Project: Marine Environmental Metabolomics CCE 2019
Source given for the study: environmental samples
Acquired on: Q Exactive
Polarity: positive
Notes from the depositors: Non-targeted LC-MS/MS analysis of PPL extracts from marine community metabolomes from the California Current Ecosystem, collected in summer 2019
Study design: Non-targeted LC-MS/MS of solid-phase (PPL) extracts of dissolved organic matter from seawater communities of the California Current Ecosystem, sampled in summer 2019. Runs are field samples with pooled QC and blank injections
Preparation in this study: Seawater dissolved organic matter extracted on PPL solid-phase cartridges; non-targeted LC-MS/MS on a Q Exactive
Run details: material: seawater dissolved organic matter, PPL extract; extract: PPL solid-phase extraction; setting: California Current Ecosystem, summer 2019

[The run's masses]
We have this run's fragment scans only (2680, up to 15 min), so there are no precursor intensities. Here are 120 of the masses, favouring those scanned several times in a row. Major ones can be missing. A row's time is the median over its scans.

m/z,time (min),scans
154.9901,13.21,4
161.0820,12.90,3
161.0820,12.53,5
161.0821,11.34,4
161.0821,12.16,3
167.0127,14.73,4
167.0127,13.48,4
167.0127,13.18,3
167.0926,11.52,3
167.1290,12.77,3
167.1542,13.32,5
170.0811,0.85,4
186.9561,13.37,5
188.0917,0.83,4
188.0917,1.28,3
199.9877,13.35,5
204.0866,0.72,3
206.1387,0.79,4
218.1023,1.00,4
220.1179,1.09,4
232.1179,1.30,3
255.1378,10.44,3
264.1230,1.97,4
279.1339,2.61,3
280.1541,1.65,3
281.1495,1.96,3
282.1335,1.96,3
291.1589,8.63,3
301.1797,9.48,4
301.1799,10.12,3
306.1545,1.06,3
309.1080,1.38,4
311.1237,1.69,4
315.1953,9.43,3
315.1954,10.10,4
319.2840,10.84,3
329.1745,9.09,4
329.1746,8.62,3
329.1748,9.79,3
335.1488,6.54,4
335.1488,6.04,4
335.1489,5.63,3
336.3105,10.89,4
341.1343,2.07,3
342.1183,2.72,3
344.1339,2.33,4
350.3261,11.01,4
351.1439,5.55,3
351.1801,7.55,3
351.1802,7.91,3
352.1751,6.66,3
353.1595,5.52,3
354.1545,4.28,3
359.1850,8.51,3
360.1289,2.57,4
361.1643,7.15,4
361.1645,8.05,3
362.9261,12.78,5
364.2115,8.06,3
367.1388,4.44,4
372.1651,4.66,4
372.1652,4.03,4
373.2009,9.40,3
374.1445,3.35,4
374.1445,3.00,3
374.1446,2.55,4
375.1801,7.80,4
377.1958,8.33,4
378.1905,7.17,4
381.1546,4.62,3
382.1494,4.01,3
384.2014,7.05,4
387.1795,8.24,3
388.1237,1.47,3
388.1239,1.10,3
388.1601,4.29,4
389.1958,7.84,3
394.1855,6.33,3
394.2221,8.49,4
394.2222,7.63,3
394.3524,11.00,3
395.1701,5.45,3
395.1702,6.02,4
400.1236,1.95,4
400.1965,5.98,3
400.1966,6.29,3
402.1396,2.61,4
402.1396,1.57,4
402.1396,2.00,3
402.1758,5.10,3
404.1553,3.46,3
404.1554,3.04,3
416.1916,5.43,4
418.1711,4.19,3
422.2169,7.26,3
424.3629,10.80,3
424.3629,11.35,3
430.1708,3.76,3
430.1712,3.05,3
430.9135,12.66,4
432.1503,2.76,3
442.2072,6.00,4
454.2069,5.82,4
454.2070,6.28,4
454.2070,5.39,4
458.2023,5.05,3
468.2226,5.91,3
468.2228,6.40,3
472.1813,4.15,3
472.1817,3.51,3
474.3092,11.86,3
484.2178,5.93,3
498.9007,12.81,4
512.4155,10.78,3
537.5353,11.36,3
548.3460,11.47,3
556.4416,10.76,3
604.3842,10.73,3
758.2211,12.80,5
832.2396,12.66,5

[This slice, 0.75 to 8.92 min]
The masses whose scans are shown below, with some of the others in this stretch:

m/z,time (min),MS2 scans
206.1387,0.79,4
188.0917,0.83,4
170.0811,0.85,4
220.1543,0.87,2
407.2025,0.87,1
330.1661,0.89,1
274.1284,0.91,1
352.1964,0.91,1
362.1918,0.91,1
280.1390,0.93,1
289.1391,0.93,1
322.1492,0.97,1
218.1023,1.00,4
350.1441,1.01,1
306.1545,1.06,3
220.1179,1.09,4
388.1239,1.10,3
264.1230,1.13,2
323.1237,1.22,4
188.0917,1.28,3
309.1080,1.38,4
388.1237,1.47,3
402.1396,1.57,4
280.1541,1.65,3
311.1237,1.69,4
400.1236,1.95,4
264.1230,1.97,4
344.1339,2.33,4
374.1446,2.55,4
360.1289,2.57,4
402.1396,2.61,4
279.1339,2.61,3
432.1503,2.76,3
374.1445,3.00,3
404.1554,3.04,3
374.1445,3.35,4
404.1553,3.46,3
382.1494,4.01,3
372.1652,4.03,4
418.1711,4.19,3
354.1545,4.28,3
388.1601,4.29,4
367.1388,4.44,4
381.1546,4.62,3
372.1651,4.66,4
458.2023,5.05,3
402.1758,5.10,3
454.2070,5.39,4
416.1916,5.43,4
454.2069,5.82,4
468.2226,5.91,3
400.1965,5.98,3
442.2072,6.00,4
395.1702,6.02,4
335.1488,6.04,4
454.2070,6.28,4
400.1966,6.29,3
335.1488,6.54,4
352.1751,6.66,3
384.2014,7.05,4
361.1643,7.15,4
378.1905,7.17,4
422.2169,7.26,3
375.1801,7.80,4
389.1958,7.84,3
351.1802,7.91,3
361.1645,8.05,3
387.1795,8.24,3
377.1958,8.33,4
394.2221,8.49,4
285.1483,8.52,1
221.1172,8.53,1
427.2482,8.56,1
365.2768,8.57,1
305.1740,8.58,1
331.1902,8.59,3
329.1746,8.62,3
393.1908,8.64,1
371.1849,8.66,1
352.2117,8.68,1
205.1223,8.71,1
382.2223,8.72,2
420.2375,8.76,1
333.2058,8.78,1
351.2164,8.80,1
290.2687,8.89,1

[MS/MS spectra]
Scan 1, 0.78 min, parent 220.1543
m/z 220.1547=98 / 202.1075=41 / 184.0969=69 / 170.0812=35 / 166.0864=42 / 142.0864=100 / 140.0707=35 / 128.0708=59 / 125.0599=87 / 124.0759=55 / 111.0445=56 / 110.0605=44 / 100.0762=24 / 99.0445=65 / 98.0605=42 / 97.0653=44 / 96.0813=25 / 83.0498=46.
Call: C10H22NO4+; most likely C10H21NO4 as [M+H]+. No structure assigned.
Assigned peaks: 220.1547: C10H22NO4+ (precursor) | 142.0864: C7H12NO2+ | 140.0707: C7H10NO2+ | 125.0599: C7H9O2+ | 124.0759: C7H10NO+ | 111.0445: C6H7O2+ | 110.0605: C6H8NO+ | 100.0762: C5H10NO+ | 99.0445: C5H7O2+ | 98.0605: C5H8NO+ | 97.0653: C6H9O+ | 96.0813: C6H10N+ | 83.0498: C5H7O+

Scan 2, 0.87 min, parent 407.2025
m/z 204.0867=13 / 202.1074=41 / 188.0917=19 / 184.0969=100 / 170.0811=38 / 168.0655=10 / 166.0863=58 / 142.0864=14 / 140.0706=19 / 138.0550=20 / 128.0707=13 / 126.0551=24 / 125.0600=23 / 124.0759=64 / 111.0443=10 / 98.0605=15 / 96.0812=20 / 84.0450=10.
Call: C17H31N2O9+; most likely C17H30N2O9 as [M+H]+. No structure assigned.
Assigned peaks: 204.0867: C8H14NO5+ | 202.1074: C9H16NO4+ | 188.0917: C8H14NO4+ | 184.0969: C9H14NO3+ | 170.0811: C8H12NO3+ | 168.0655: C8H10NO3+ | 166.0863: C9H12NO2+ | 142.0864: C7H12NO2+ | 140.0706: C7H10NO2+ | 138.0550: C7H8NO2+ | 128.0707: C6H10NO2+ | 126.0551: C6H8NO2+ | 125.0600: C7H9O2+ | 124.0759: C7H10NO+ | 111.0443: C6H7O2+ | 98.0605: C5H8NO+ | 96.0812: C6H10N+ | 84.0450: C4H6NO+

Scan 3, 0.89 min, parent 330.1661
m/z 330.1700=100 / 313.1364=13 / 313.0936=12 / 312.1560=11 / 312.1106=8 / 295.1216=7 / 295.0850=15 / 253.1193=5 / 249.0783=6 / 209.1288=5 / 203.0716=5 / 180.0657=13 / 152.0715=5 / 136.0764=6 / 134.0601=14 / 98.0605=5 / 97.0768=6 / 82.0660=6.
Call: Neutral losses: H2O to 312.1560. Small ions: 152.0715 C8H10NO2+, 136.0764 C8H10NO+, 98.0605 C5H8NO+.

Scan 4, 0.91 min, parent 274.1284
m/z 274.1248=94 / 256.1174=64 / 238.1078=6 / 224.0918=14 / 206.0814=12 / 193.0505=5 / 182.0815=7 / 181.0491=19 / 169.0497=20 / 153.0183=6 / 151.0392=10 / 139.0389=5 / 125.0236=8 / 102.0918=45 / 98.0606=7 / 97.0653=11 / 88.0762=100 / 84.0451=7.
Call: Small ions: 169.0497 C8H9O4+, 139.0389 C7H7O3+, 125.0236 C6H5O3+, 102.0918 C5H12NO+, 98.0606 C5H8NO+, 97.0653 C6H9O+, 88.0762 C4H10NO+, 84.0451 C4H6NO+.

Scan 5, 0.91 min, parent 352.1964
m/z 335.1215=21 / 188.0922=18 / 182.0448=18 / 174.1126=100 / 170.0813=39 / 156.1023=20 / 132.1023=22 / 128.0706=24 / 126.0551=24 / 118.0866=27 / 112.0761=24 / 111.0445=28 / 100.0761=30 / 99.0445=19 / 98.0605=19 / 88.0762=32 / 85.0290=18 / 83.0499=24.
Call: Candidate ion formulas, none certain: C15H30NO8+, score 0.87. Under C15H30NO8+: assigned product ions: 188.0922 C8H14NO4+, 182.0448 C8H8NO4+, 174.1126 C8H16NO3+, 170.0813 C8H12NO3+, 156.1023 C8H14NO2+, 111.0445 C6H7O2+, 99.0445 C5H7O2+, 85.0290 C4H5O2+, 83.0499 C5H7O+.

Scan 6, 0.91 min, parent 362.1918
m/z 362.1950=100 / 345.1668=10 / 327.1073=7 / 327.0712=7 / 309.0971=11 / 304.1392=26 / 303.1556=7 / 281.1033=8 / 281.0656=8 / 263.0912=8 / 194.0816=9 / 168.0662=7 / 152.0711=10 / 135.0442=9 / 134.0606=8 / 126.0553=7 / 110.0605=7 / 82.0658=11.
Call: Tentative composition C15H28N3O7+.
Assigned peaks: 362.1950: C15H28N3O7+ (precursor) | 345.1668: C15H25N2O7+ loss of NH3 | 304.1392: C13H22NO7+ loss of C2H6N2 | 303.1556: C13H23N2O6+ loss of C2H5NO | 194.0816: C10H12NO3+ | 168.0662: C8H10NO3+ | 152.0711: C8H10NO2+ | 135.0442: C8H7O2+ | 134.0606: C8H8NO+ | 126.0553: C6H8NO2+ | 110.0605: C6H8NO+ | 82.0658: C5H8N+

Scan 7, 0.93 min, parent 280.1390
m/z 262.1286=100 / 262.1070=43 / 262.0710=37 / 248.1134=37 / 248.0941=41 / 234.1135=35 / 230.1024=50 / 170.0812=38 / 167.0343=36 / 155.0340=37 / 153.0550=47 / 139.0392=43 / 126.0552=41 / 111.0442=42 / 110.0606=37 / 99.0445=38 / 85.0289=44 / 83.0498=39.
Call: Tentative composition C11H22NO7+.
Assigned peaks: 262.1286: C11H20NO6+ loss of H2O | 248.1134: C10H18NO6+ loss of CH4O | 230.1024: C10H16NO5+ | 170.0812: C8H12NO3+ | 167.0343: C8H7O4+ | 153.0550: C8H9O3+ | 139.0392: C7H7O3+ | 126.0552: C6H8NO2+ | 111.0442: C6H7O2+ | 110.0606: C6H8NO+ | 99.0445: C5H7O2+ | 85.0289: C4H5O2+ | 83.0498: C5H7O+
Chance of each structure for C11H21NO7 [M+H]+: COC1OC(C)C(NC(=O)C(O)CCO)C(O)C1O: 0.18 | COC1C(O)OC(C)C(NC(=O)C(O)CCO)C1O: 0.05 | CC(C)(C)OC(=O)NC1C(O)OC(CO)C(O)C1O: 0.04 | not listed: 0.73

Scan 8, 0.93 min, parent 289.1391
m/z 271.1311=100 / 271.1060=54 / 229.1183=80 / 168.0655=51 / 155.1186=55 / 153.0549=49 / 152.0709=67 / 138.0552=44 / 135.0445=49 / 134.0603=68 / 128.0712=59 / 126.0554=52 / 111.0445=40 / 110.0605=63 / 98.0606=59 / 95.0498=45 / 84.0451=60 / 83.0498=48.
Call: Tentative composition C12H21N2O6+.
Assigned peaks: 271.1060: C12H17NO6+• | 229.1183: C10H17N2O4+ loss of C2H4O2 | 168.0655: C8H10NO3+ | 155.1186: C8H15N2O+ | 153.0549: C8H9O3+ | 152.0709: C8H10NO2+ | 138.0552: C7H8NO2+ | 135.0445: C8H7O2+ | 134.0603: C8H8NO+ | 128.0712: C6H10NO2+ | 126.0554: C6H8NO2+ | 111.0445: C6H7O2+ | 110.0605: C6H8NO+ | 98.0606: C5H8NO+ | 95.0498: C6H7O+ | 84.0451: C4H6NO+ | 83.0498: C5H7O+

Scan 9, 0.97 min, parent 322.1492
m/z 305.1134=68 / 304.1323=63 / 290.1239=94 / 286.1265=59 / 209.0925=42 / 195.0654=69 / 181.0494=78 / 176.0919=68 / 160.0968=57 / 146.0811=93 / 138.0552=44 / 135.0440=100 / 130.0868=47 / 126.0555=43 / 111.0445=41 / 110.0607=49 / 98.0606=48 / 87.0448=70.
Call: C13H24NO8+; most likely C13H23NO8 as [M+H]+. No structure assigned.
Assigned peaks: 290.1239: C12H20NO7+ loss of CH4O | 195.0654: C10H11O4+ | 176.0919: C7H14NO4+ | 160.0968: C7H14NO3+ | 146.0811: C6H12NO3+ | 138.0552: C7H8NO2+ | 135.0440: C8H7O2+ | 130.0868: C6H12NO2+ | 126.0555: C6H8NO2+ | 111.0445: C6H7O2+ | 110.0607: C6H8NO+ | 98.0606: C5H8NO+ | 87.0448: C4H7O2+

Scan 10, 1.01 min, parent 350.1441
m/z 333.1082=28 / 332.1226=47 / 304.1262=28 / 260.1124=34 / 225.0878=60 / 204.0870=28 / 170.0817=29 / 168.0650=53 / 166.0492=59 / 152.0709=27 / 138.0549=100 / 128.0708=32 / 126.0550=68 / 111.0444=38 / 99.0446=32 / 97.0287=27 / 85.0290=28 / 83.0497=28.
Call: Tentative composition C14H24NO9+.
Assigned peaks: 204.0870: C8H14NO5+ | 170.0817: C8H12NO3+ | 168.0650: C8H10NO3+ | 152.0709: C8H10NO2+ | 138.0549: C7H8NO2+ | 128.0708: C6H10NO2+ | 126.0550: C6H8NO2+ | 111.0444: C6H7O2+ | 99.0446: C5H7O2+ | 97.0287: C5H5O2+ | 85.0290: C4H5O2+ | 83.0497: C5H7O+
Chance of each structure: CC(=O)NC1C(O)OC(CO)C(O)C1OC1OC(C)C(O)C(O)C1O as [M+H-H2O]+: 0.12 | CC(=O)NC1C(OCCO)OC(COC(C)=O)C(O)C1OC(C)=O as [M+H]+: 0.03 | not listed: 0.85

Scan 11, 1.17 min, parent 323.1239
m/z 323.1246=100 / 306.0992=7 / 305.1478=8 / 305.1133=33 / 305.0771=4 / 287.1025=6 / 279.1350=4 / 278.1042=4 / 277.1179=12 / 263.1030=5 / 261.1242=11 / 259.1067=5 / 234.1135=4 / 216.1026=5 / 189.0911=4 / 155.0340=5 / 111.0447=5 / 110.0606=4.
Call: The ion is C15H19N2O6+.
Assigned peaks: 323.1246: C15H19N2O6+ (precursor) | 305.1133: C15H17N2O5+ loss of H2O | 287.1025: C15H15N2O4+ loss of 2 H2O | 279.1350: C14H19N2O4+ loss of CO2 | 263.1030: C13H15N2O4+ loss of C2H4O2 | 261.1242: C14H17N2O3+ loss of CH2O3 | 234.1135: C13H16NO3+ loss of C2H3NO3 | 216.1026: C13H14NO2+ | 189.0911: C12H13O2+ | 155.0340: C7H7O4+ | 111.0447: C6H7O2+ | 110.0606: C6H8NO+

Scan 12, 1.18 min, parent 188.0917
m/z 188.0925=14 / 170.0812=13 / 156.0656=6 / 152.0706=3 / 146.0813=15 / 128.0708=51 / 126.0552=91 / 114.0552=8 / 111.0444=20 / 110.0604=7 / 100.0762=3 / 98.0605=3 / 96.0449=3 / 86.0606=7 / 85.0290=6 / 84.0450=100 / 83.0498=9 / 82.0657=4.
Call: The ion is C8H14NO4+. May be an in-source fragment.
Assigned peaks: 188.0925: C8H14NO4+ (precursor) | 170.0812: C8H12NO3+ loss of H2O | 156.0656: C7H10NO3+ loss of CH4O | 146.0813: C6H12NO3+ loss of C2H2O | 128.0708: C6H10NO2+ loss of C2H4O2 | 126.0552: C6H8NO2+ loss of C2H6O2 | 114.0552: C5H8NO2+ loss of C3H6O2 | 111.0444: C6H7O2+ loss of C2H7NO2 | 110.0604: C6H8NO+ loss of C2H6O3 | 86.0606: C4H8NO+ | 85.0290: C4H5O2+ | 84.0450: C4H6NO+ | 83.0498: C5H7O+ | 82.0657: C5H8N+

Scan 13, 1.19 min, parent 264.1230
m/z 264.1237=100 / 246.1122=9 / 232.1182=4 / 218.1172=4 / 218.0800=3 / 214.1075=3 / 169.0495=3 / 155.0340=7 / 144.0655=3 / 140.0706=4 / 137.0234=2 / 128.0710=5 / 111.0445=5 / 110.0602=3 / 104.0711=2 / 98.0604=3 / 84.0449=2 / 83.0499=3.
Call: The ion is C14H18NO4+.
Assigned peaks: 264.1237: C14H18NO4+ (precursor) | 246.1122: C14H16NO3+ loss of H2O | 218.1172: C13H16NO2+ loss of CH2O2 | 214.1075: C10H16NO4+ loss of C4H2 | 169.0495: C8H9O4+ loss of C6H9N | 155.0340: C7H7O4+ | 144.0655: C6H10NO3+ | 140.0706: C7H10NO2+ | 137.0234: C7H5O3+ | 128.0710: C6H10NO2+ | 111.0445: C6H7O2+ | 110.0602: C6H8NO+ | 104.0711: C4H10NO2+ | 98.0604: C5H8NO+ | 84.0449: C4H6NO+ | 83.0499: C5H7O+

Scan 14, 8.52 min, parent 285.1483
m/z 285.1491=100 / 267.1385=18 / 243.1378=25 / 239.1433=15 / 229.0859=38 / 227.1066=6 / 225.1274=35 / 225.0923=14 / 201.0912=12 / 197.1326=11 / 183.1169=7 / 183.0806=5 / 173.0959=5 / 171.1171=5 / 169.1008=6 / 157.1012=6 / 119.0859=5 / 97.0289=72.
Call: The ion is C18H21O3+.
Assigned peaks: 285.1491: C18H21O3+ (precursor) | 267.1385: C18H19O2+ loss of H2O | 243.1378: C16H19O2+ loss of C2H2O | 239.1433: C17H19O+ loss of CH2O2 | 229.0859: C14H13O3+ loss of C4H8 | 227.1066: C15H15O2+ loss of C3H6O | 225.1274: C16H17O+ loss of C2H4O2 | 225.0923: C15H13O2+ loss of C3H8O | 201.0912: C13H13O2+ loss of C5H8O | 197.1326: C15H17+ loss of C3H4O3 | 183.1169: C14H15+ | 183.0806: C13H11O+ | 171.1171: C13H15+ | 169.1008: C13H13+ | 157.1012: C12H13+ | 119.0859: C9H11+ | 97.0289: C5H5O2+

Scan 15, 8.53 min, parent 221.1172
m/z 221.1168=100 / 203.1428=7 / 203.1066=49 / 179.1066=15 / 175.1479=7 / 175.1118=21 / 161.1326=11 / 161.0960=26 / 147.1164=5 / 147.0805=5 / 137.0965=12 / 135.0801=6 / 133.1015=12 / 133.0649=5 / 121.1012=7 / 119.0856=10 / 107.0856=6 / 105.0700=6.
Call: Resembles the [M+H]+ spectrum of Terrecyclic Acid (C=C1C(=O)CC2C3CCC(C(=O)O)C12CC3(C)C, m/z 249.1485); the precursor differs by -C2H4. Formula C13H16O3, [M+H]+. The formula is firmer than the structure.
Assigned peaks: 221.1168: C13H17O3+ (precursor) | 203.1066: C13H15O2+ loss of H2O | 179.1066: C11H15O2+ loss of C2H2O | 175.1118: C12H15O+ loss of CH2O2 | 161.0960: C11H13O+ loss of C2H4O2 | 147.1164: C11H15+ loss of C2H2O3 | 147.0805: C10H11O+ loss of C3H6O2 | 133.1015: C10H13+ loss of C3H4O3 | 133.0649: C9H9O+ loss of C4H8O2 | 121.1012: C9H13+ | 119.0856: C9H11+ | 107.0856: C8H11+ | 105.0700: C8H9+

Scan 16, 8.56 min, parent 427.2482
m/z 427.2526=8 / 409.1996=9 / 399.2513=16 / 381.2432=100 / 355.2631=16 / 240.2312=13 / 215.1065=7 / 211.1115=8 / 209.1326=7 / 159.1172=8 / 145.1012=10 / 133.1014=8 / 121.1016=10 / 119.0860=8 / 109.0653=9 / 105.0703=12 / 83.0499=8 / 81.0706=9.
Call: Tentative composition C26H35O5+.
Assigned peaks: 427.2526: C26H35O5+ (precursor) | 381.2432: C25H33O3+ loss of CH2O2 | 355.2631: C24H35O2+ loss of C2O3 | 215.1065: C14H15O2+ | 211.1115: C15H15O+ | 209.1326: C16H17+ | 159.1172: C12H15+ | 133.1014: C10H13+ | 121.1016: C9H13+ | 119.0860: C9H11+ | 109.0653: C7H9O+ | 105.0703: C8H9+ | 83.0499: C5H7O+ | 81.0706: C6H9+

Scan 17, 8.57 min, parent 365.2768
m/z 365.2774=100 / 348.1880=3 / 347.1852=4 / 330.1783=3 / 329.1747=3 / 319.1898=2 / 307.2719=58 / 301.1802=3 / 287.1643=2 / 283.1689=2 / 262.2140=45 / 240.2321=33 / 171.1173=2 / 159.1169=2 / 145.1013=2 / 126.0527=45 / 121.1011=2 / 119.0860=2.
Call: Lauramidopropyl betaine, CCCCCCCCCCCC(=O)NCCC[N+](C)(C)CC(=O)[O-] or a close isomer (C19H38N2O3, [M+Na]+). Likely class: Carboxylic acids and derivatives.
Assigned peaks: 365.2774: C19H38N2NaO3+ (precursor) | 307.2719: C17H36N2NaO+ loss of C2H2O2 | 262.2140: C15H29NNaO+ | 240.2321: C15H30NO+ | 126.0527: C4H9NNaO2+ | 121.1011: C9H13+

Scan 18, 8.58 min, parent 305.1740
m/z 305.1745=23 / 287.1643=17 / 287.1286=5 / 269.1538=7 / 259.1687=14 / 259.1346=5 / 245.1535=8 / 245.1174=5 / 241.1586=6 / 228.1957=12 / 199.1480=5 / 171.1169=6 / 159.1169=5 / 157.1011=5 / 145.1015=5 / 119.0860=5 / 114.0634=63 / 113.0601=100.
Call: The ion is C18H25O4+.
Assigned peaks: 305.1745: C18H25O4+ (precursor) | 287.1643: C18H23O3+ loss of H2O | 269.1538: C18H21O2+ loss of 2 H2O | 245.1535: C16H21O2+ loss of C2H4O2 | 245.1174: C15H17O3+ loss of C3H8O | 241.1586: C17H21O+ loss of CH2O2 + H2O | 199.1480: C15H19+ | 171.1169: C13H15+ | 159.1169: C12H15+ | 157.1011: C12H13+ | 119.0860: C9H11+ | 113.0601: C6H9O2+

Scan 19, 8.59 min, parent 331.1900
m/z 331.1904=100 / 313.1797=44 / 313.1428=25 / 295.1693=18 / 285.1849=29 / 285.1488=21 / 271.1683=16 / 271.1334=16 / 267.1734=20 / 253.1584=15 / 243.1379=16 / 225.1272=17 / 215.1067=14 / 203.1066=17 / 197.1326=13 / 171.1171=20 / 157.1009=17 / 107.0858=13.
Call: The ion is C20H27O4+.
Assigned peaks: 331.1904: C20H27O4+ (precursor) | 313.1797: C20H25O3+ loss of H2O | 295.1693: C20H23O2+ loss of 2 H2O | 285.1849: C19H25O2+ loss of CH2O2 | 285.1488: C18H21O3+ loss of C2H6O | 271.1334: C17H19O3+ loss of C3H8O | 253.1584: C18H21O+ loss of C2H6O3 | 243.1379: C16H19O2+ loss of C4H8O2 | 225.1272: C16H17O+ | 215.1067: C14H15O2+ | 203.1066: C13H15O2+ | 197.1326: C15H17+ | 171.1171: C13H15+ | 157.1009: C12H13+ | 107.0858: C8H11+

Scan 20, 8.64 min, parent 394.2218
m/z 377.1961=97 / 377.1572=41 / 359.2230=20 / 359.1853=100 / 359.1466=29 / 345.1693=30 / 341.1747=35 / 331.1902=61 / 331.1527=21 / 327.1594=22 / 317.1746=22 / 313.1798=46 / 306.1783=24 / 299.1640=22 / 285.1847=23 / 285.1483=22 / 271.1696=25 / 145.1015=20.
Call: C21H32NO6+; most likely C21H28O6 as [M+NH4]+. No structure assigned.
Assigned peaks: 377.1961: C21H29O6+ loss of NH3 | 359.1853: C21H27O5+ loss of H2O + NH3 | 341.1747: C21H25O4+ loss of 2 H2O + NH3 | 331.1902: C20H27O4+ loss of CH5NO2 | 327.1594: C20H23O4+ | 317.1746: C19H25O4+ loss of C2H7NO2 | 313.1798: C20H25O3+ | 299.1640: C19H23O3+ | 285.1847: C19H25O2+ | 285.1483: C18H21O3+ | 271.1696: C18H23O2+

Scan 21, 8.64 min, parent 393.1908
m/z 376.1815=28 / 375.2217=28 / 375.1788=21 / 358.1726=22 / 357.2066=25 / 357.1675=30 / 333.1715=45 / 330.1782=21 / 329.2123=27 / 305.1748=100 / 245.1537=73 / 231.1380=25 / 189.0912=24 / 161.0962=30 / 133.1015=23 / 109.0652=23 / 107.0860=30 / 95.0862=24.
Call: The ion is C21H29O7+. Another ion of the same compound would help confirm this.
Assigned peaks: 333.1715: C19H25O5+ loss of C2H4O2 | 305.1748: C18H25O4+ loss of C3H4O3 | 245.1537: C16H21O2+ | 231.1380: C15H19O2+ | 189.0912: C12H13O2+ | 161.0962: C11H13O+ | 133.1015: C10H13+ | 109.0652: C7H9O+ | 107.0860: C8H11+ | 95.0862: C7H11+

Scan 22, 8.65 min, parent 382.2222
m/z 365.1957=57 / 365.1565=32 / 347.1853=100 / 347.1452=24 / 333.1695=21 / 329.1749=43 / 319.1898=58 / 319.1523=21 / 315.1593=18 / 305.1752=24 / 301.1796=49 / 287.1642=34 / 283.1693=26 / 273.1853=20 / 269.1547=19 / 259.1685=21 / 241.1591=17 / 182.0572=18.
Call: C20H32NO6+; most likely C20H28O6 as [M+NH4]+. No structure assigned.
Assigned peaks: 365.1957: C20H29O6+ loss of NH3 | 347.1853: C20H27O5+ loss of H2O + NH3 | 333.1695: C19H25O5+ | 329.1749: C20H25O4+ loss of 2 H2O + NH3 | 315.1593: C19H23O4+ | 305.1752: C18H25O4+ loss of C2H7NO2 | 301.1796: C19H25O3+ | 287.1642: C18H23O3+ | 283.1693: C19H23O2+ | 273.1853: C18H25O2+ | 269.1547: C18H21O2+ | 241.1591: C17H21O+ | 182.0572: C9H10O4+•

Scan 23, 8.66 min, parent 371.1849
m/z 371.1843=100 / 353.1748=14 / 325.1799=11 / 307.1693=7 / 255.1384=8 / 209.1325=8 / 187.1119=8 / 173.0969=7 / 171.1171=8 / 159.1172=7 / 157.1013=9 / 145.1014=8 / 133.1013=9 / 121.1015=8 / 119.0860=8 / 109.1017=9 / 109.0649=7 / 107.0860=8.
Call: The ion is C22H27O5+.
Assigned peaks: 371.1843: C22H27O5+ (precursor) | 353.1748: C22H25O4+ loss of H2O | 325.1799: C21H25O3+ loss of CH2O2 | 307.1693: C21H23O2+ loss of CH2O2 + H2O | 255.1384: C17H19O2+ | 209.1325: C16H17+ | 187.1119: C13H15O+ | 171.1171: C13H15+ | 159.1172: C12H15+ | 157.1013: C12H13+ | 133.1013: C10H13+ | 121.1015: C9H13+ | 119.0860: C9H11+ | 109.1017: C8H13+ | 109.0649: C7H9O+ | 107.0860: C8H11+

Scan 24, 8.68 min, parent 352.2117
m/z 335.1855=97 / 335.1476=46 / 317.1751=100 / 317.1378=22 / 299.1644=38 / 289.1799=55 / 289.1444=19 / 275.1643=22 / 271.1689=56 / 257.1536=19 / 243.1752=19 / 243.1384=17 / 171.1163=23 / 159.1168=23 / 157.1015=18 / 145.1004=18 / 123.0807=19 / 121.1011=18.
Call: C19H30NO5+; most likely C19H26O5 as [M+NH4]+. No structure assigned.
Assigned peaks: 335.1855: C19H27O5+ loss of NH3 | 317.1751: C19H25O4+ loss of H2O + NH3 | 299.1644: C19H23O3+ loss of 2 H2O + NH3 | 289.1799: C18H25O3+ loss of CH5NO2 | 289.1444: C17H21O4+ | 275.1643: C17H23O3+ loss of C2H7NO2 | 257.1536: C17H21O2+ | 243.1752: C17H23O+ | 243.1384: C16H19O2+ | 171.1163: C13H15+ | 159.1168: C12H15+ | 157.1015: C12H13+ | 123.0807: C8H11O+ | 121.1011: C9H13+

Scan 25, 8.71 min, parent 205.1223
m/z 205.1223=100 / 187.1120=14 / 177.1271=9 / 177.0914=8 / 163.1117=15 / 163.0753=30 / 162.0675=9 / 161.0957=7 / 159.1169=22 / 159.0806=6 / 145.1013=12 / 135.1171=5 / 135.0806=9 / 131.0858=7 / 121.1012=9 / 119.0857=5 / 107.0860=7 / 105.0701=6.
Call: The ion is C13H17O2+.
Assigned peaks: 205.1223: C13H17O2+ (precursor) | 187.1120: C13H15O+ loss of H2O | 177.1271: C12H17O+ loss of CO | 177.0914: C11H13O2+ loss of C2H4 | 163.1117: C11H15O+ loss of C2H2O | 163.0753: C10H11O2+ loss of C3H6 | 162.0675: C10H10O2+• | 161.0957: C11H13O+ loss of C2H4O | 159.1169: C12H15+ loss of CH2O2 | 159.0806: C11H11O+ loss of C2H6O | 135.1171: C10H15+ loss of C3H2O2 | 135.0806: C9H11O+ loss of C4H6O | 131.0858: C10H11+ loss of C3H6O2 | 121.1012: C9H13+ loss of C4H4O2 | 119.0857: C9H11+ loss of C4H6O2 | 107.0860: C8H11+ loss of C5H6O2 | 105.0701: C8H9+

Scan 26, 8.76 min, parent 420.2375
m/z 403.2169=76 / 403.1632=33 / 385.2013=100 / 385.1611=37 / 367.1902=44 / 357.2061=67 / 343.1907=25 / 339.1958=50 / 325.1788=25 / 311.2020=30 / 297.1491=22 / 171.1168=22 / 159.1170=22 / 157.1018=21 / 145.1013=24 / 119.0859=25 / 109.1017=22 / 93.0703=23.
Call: C23H34NO6+; most likely C23H30O6 as [M+NH4]+. No structure assigned.
Assigned peaks: 385.2013: C23H29O5+ loss of H2O + NH3 | 367.1902: C23H27O4+ loss of 2 H2O + NH3 | 357.2061: C22H29O4+ loss of CH5NO2 | 343.1907: C21H27O4+ loss of C2H7NO2 | 339.1958: C22H27O3+ | 311.2020: C21H27O2+ | 171.1168: C13H15+ | 159.1170: C12H15+ | 157.1018: C12H13+ | 119.0859: C9H11+ | 109.1017: C8H13+ | 93.0703: C7H9+

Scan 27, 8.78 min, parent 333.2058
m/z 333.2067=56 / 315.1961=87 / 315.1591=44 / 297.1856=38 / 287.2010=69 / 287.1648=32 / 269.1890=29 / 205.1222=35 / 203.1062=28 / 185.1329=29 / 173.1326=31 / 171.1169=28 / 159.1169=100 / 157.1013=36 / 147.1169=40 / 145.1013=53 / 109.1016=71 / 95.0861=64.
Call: The ion is C20H29O4+.
Assigned peaks: 333.2067: C20H29O4+ (precursor) | 315.1961: C20H27O3+ loss of H2O | 297.1856: C20H25O2+ loss of 2 H2O | 287.2010: C19H27O2+ loss of CH2O2 | 287.1648: C18H23O3+ loss of C2H6O | 205.1222: C13H17O2+ | 203.1062: C13H15O2+ | 185.1329: C14H17+ | 173.1326: C13H17+ | 171.1169: C13H15+ | 159.1169: C12H15+ | 157.1013: C12H13+ | 147.1169: C11H15+ | 109.1016: C8H13+ | 95.0861: C7H11+

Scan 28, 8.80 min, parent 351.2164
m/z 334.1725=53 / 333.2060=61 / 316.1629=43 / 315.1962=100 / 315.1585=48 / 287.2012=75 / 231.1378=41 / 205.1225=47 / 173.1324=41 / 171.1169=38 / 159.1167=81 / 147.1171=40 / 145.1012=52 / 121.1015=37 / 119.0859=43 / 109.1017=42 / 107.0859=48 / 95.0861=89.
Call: The ion is C20H31O5+.
Assigned peaks: 333.2060: C20H29O4+ loss of H2O | 315.1962: C20H27O3+ loss of 2 H2O | 287.2012: C19H27O2+ loss of CH2O2 + H2O | 231.1378: C15H19O2+ | 205.1225: C13H17O2+ | 173.1324: C13H17+ | 171.1169: C13H15+ | 159.1167: C12H15+ | 147.1171: C11H15+ | 121.1015: C9H13+ | 119.0859: C9H11+ | 109.1017: C8H13+ | 107.0859: C8H11+ | 95.0861: C7H11+

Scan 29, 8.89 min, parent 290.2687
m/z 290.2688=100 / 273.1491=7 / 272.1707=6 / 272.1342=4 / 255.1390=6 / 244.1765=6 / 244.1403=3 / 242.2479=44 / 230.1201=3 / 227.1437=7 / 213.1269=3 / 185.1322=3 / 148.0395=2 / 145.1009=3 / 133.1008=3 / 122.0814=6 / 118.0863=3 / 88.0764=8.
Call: The ion is C16H36NO3+.
Assigned peaks: 290.2688: C16H36NO3+ (precursor) | 242.2479: C15H32NO+ loss of CH4O2 | 133.1008: C10H13+ | 122.0814: C4H12NO3+ | 118.0863: C5H12NO2+ | 88.0764: C4H10NO+

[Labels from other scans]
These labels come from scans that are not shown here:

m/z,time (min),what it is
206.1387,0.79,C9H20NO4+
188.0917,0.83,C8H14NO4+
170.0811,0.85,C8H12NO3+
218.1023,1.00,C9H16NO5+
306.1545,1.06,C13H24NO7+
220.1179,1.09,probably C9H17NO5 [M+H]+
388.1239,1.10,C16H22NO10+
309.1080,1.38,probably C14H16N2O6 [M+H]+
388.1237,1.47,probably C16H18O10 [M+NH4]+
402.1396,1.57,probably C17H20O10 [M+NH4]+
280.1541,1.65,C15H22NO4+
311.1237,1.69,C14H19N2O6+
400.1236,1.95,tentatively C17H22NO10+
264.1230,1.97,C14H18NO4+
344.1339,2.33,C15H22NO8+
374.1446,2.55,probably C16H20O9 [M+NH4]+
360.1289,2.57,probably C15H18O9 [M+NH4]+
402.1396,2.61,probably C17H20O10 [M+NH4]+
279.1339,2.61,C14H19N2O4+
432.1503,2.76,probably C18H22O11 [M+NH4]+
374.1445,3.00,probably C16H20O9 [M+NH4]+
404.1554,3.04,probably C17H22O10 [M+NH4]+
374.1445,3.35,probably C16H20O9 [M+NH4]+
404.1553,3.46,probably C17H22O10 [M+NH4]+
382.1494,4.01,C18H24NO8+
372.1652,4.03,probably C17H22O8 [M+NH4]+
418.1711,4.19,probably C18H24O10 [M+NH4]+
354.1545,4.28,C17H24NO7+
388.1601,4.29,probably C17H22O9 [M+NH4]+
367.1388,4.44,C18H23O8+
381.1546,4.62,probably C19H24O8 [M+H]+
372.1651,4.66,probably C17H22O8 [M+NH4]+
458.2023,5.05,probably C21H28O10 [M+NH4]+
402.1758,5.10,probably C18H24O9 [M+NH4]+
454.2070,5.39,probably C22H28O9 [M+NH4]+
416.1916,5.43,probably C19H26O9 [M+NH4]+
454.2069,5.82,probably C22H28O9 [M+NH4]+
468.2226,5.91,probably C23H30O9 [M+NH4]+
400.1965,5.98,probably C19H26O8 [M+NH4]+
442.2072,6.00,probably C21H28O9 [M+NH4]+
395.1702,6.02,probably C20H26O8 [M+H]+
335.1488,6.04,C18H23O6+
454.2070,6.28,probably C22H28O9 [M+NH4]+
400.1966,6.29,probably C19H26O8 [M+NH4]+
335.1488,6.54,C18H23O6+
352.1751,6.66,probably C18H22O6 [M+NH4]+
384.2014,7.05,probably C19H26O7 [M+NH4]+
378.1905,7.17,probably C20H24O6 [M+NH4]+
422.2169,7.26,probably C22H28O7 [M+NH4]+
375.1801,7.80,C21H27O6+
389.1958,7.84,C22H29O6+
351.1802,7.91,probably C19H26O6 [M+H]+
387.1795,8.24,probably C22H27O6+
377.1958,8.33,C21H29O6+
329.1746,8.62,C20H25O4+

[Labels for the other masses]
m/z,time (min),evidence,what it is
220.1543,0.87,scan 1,probably C10H21NO4 [M+H]+
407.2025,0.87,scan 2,probably C17H30N2O9 [M+H]+
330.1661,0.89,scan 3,unknown
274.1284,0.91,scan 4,unknown
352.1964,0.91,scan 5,unknown
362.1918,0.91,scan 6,tentatively C15H28N3O7+
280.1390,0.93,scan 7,tentatively C11H22NO7+
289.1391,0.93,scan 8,tentatively C12H21N2O6+
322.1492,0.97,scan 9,probably C13H23NO8 [M+H]+
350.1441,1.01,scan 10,tentatively C14H24NO9+
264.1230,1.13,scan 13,C14H18NO4+
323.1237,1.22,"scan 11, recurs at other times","C15H19N2O6+ (perhaps background, or a peak's tail)"
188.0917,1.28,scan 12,C8H14NO4+
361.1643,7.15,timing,probably [M+H]+ of the molecule that gives 378.1905 (C20H24O6)
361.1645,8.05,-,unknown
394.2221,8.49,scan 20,probably C21H28O6 [M+NH4]+
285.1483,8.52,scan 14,C18H21O3+
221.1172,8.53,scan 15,probably C13H16O3 [M+H]+
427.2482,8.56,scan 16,tentatively C26H35O5+
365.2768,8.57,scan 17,"Lauramidopropyl betaine or an isomer, C19H38N2O3 [M+Na]+, usually a lab contaminant"
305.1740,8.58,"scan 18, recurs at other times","C18H25O4+ (perhaps background, or a peak's tail)"
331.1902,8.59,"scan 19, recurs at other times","C20H27O4+ (perhaps background, or a peak's tail)"
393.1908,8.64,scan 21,probably C21H29O7+
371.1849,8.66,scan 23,C22H27O5+
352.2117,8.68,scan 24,probably C19H26O5 [M+NH4]+
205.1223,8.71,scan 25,C13H17O2+
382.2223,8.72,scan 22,probably C20H28O6 [M+NH4]+
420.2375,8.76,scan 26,probably C23H30O6 [M+NH4]+
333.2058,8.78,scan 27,C20H29O4+
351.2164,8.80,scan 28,C20H31O5+
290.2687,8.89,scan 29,C16H36NO3+

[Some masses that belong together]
- At 7.17 min, 2 masses probably come from one molecule, C20H24O6: 378.1905 [M+NH4]+ and 361.1643 [M+H]+.